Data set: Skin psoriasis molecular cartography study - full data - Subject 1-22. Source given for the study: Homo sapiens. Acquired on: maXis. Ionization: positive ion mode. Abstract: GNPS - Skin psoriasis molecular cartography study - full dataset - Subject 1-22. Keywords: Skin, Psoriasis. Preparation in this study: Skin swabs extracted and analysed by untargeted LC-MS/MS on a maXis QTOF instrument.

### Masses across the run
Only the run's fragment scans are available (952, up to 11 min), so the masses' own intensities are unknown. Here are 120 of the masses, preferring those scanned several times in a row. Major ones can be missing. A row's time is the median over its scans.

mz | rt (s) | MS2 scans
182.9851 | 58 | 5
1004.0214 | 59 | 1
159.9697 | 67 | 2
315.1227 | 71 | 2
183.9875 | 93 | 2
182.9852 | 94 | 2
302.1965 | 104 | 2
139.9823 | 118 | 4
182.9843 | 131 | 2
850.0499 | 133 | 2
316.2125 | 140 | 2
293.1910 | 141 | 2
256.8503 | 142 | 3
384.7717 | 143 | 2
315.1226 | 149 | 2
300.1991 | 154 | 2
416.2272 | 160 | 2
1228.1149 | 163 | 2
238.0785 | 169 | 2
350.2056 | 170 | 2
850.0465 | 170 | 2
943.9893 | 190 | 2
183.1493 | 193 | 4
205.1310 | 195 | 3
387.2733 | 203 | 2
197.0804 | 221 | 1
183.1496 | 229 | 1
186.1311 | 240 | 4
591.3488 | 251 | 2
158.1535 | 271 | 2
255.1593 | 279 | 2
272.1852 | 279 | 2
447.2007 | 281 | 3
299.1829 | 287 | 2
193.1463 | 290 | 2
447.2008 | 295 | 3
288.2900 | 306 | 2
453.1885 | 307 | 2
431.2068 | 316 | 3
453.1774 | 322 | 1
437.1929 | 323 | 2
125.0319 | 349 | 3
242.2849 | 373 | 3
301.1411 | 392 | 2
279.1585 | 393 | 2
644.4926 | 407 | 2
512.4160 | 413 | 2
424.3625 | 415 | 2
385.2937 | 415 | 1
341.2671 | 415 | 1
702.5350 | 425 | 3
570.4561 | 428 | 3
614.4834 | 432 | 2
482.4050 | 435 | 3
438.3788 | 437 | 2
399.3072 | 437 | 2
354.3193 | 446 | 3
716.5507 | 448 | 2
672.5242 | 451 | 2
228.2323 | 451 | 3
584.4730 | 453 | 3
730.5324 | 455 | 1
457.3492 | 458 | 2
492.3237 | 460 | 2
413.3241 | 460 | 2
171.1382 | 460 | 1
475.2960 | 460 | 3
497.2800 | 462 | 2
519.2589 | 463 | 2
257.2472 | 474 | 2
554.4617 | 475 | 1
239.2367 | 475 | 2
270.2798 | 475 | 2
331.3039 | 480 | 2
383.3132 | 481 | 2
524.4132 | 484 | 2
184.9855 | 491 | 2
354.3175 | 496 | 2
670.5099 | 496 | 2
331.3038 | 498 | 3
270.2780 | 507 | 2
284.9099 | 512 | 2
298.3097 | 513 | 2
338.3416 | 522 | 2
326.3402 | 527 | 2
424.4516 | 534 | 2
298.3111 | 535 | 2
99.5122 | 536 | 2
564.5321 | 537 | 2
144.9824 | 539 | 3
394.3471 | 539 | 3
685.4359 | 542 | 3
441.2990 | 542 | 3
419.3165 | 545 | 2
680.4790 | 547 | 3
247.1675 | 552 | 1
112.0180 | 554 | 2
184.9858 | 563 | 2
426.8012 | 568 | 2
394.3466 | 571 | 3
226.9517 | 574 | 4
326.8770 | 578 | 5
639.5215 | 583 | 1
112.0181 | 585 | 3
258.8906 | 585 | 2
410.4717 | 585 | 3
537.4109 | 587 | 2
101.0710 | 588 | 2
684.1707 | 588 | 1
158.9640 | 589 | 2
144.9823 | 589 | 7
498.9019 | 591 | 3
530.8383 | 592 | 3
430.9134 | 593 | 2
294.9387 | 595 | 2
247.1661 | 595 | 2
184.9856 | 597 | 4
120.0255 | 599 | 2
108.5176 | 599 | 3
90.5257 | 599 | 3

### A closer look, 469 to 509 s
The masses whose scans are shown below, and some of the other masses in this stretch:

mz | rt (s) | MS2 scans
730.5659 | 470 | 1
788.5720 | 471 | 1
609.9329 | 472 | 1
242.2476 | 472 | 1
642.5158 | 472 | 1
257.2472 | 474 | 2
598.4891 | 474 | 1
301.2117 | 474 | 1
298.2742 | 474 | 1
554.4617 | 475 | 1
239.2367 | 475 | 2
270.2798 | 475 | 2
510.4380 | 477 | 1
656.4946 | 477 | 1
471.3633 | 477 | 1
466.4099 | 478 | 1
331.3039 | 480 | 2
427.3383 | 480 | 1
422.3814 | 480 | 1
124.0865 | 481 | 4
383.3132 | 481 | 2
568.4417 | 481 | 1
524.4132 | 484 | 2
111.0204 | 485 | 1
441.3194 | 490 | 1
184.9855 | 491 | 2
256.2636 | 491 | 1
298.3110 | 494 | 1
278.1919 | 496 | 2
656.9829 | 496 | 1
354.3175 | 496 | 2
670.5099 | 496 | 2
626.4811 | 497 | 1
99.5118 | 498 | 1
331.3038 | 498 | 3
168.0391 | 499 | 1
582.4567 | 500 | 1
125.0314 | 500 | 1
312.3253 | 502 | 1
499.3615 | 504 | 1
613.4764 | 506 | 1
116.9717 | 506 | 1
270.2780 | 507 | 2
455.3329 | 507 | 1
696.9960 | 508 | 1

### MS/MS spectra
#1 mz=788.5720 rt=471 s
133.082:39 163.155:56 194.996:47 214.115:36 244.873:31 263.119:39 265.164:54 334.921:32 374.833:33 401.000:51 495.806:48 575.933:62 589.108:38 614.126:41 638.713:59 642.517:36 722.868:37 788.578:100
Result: Precursor loses C6H10O4 to 642.517. No confident formula. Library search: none.

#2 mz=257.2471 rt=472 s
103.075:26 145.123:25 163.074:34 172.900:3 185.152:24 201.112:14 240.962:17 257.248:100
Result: Likely formula C16H32O2 ([M+H]+, ion C16H33O2+).

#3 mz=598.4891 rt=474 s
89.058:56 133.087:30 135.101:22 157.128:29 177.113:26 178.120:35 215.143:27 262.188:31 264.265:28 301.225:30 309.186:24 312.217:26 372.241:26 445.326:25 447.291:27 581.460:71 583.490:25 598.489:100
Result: Ion formula probably C31H68NO9+.

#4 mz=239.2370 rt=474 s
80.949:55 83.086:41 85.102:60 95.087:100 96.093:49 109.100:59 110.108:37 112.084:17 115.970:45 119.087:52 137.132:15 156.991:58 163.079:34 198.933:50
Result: Likely formula C16H30O ([M+H]+, ion C16H31O+).

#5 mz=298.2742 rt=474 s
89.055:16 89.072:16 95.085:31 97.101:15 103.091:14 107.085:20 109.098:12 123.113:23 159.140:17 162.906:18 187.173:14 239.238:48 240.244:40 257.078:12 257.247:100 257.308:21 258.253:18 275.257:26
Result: The ion is C18H36NO2+. A better scan would help confirm this. Estimated probability 0.95.
Peak formulas, by exact mass: 95.085 C7H11+ | 97.101 C7H13+ | 107.085 C8H11+ | 239.238 C16H31O+ | 257.247 C16H33O2+

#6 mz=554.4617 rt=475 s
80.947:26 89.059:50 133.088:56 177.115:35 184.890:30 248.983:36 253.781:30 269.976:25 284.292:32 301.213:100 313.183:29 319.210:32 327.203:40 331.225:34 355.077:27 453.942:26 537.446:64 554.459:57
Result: The ion is C29H64NO8+. A better scan would help confirm this. Much of the strong signal is not assigned to this ion.

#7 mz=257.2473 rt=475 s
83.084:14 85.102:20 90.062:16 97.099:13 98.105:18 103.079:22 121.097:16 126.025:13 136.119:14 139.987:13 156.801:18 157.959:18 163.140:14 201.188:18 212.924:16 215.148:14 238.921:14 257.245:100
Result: Ion formula probably C16H33O2+. Much of the strong signal is not assigned to this ion.

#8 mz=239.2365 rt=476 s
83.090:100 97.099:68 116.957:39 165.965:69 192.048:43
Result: The ion is C16H31O+. A better scan would help confirm this. Much of the strong signal is not assigned to this ion.

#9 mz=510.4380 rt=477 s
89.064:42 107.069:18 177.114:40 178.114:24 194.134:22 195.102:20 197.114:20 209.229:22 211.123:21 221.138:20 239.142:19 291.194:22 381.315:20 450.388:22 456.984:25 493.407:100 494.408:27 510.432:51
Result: Ion formula probably C27H60NO7+. A better scan would help confirm this. Much of the strong signal is not assigned to this ion.

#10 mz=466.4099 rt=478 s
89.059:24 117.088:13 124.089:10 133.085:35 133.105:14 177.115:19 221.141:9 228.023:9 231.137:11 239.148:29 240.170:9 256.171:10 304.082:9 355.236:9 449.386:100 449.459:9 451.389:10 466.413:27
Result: Ion formula probably C25H56NO6+. This ion alone may not settle the call. Estimated probability 0.72.
Peak formulas, by exact mass: 239.148 C10H23O6+ | 449.386 C25H53O6+ | 466.413 C25H56NO6+ (precursor)

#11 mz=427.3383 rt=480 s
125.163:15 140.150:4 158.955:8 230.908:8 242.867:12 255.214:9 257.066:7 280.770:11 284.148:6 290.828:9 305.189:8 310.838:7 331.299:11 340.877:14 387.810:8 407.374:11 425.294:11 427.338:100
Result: Ion formula probably C25H47O5+. A better scan would help confirm this.

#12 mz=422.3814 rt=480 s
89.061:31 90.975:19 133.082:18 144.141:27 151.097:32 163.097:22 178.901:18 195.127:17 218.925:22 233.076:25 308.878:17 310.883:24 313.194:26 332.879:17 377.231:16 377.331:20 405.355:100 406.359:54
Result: Ion formula probably C23H52NO5+. A better scan would help confirm this. Much of the strong signal is not assigned to this ion.

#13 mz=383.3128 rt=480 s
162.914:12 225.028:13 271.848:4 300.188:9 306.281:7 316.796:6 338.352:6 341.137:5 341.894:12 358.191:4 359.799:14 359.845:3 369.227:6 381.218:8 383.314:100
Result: The ion is C21H44NaO4+. This ion alone may not settle the call.

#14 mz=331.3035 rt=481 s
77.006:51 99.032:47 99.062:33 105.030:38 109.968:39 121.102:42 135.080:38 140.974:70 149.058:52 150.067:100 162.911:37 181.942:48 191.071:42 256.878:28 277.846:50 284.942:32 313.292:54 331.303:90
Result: Precursor loses H2O to 313.292. No confident formula. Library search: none.

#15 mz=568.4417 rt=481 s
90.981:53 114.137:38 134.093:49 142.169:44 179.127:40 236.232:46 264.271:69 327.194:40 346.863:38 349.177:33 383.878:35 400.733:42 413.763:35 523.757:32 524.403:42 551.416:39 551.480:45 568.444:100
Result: Precursor loses NH3 to 551.416. No confident formula. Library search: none.

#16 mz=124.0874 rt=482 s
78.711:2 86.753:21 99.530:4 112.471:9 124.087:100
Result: Ion formula probably C6H10N3+. A better scan would help confirm this.

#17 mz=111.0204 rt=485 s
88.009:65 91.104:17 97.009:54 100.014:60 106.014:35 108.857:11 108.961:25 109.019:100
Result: Ion formula probably C2H8O3P+. A better scan would help confirm this. Much of the strong signal is not assigned to this ion.

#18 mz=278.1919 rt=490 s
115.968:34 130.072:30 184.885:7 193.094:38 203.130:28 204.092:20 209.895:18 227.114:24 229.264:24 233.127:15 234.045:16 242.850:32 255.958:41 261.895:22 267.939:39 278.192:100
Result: Ion formula probably C20H24N+. A better scan would help confirm this. Much of the strong signal is not assigned to this ion.

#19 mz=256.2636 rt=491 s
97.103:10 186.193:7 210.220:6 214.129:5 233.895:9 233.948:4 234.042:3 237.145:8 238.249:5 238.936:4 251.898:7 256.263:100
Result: Ion formula probably C16H34NO+.

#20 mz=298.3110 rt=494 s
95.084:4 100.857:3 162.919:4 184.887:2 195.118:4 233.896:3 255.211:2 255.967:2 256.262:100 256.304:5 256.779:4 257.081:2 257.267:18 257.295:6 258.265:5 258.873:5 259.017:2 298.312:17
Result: Ion formula probably C19H40NO+. A better scan would help confirm this. Estimated probability 0.89.
Peak formulas, by exact mass: 256.262 C16H34NO+ | 298.312 C19H40NO+ (precursor)

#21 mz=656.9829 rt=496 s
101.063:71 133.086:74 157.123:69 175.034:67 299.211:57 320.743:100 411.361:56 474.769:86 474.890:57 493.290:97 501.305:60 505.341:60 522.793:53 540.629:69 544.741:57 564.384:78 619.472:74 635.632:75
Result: No confident formula. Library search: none.

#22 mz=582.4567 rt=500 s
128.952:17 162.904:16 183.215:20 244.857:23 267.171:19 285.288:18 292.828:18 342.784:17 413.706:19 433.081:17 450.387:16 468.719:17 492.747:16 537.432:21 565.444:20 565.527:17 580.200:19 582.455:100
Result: Precursor loses CH3NO to 537.432. No confident formula. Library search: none.

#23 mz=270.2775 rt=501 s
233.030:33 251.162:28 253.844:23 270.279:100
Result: Ion formula probably C17H36NO+. A better scan would help confirm this.

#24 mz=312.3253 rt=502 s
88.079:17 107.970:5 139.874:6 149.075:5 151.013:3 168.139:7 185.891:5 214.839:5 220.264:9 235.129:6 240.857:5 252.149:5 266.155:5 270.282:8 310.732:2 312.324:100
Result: Ion formula probably C20H42NO+. A better scan would help confirm this.

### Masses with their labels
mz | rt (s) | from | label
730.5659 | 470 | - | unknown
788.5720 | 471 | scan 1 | unknown
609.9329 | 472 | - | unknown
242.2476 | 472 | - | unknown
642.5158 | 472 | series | likely an ethoxylated polymer, in a series with steps of C2H4O
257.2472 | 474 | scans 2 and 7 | probably C16H32O2 [M+H]+
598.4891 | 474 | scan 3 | tentatively C31H68NO9+, in a PEG-type series, so probably a contaminant
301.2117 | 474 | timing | probably [M+2Na-H]+ of the molecule that gives 257.2472 (C16H32O2)
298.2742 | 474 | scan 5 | probably C18H36NO2+
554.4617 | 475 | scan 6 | probably C29H64NO8+ (the spectrum may be mixed), in a PEG-type series, so probably a contaminant
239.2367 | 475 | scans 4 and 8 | probably C16H30O [M+H]+
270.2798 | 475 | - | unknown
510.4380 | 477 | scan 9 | tentatively C27H60NO7+ (the spectrum may be mixed), in a PEG-type series, so probably a contaminant
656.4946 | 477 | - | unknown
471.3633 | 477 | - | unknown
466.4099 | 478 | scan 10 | tentatively C25H56NO6+, in a PEG-type series, so probably a contaminant
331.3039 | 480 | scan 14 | unknown
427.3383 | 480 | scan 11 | tentatively C25H47O5+
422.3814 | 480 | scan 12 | tentatively C23H52NO5+ (the spectrum may be mixed), in a PEG-type series, so probably a contaminant
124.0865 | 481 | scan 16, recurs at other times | tentatively C6H10N3+ (perhaps background, or a peak's tail)
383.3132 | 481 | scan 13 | probably C21H44NaO4+
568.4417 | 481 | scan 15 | unknown
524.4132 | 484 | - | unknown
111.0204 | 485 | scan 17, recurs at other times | tentatively C2H8O3P+ (the spectrum may be mixed) (perhaps background, or a peak's tail)
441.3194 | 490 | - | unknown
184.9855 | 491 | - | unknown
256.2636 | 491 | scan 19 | tentatively C16H34NO+
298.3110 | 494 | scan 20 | tentatively C19H40NO+
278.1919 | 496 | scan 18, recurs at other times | tentatively C20H24N+ (the spectrum may be mixed) (perhaps background, or a peak's tail)
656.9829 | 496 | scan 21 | unknown
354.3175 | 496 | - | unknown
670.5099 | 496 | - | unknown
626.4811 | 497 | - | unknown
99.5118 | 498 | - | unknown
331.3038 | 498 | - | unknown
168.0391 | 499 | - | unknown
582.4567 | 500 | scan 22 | unknown
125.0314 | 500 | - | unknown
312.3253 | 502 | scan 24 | tentatively C20H42NO+
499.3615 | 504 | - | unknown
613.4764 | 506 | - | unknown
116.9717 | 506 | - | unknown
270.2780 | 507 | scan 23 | tentatively C17H36NO+
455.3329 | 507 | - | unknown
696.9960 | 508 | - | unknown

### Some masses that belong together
- At 474 s, 2 masses probably come from one molecule, C16H32O2: 257.2472 [M+H]+ and 301.2117 [M+2Na-H]+.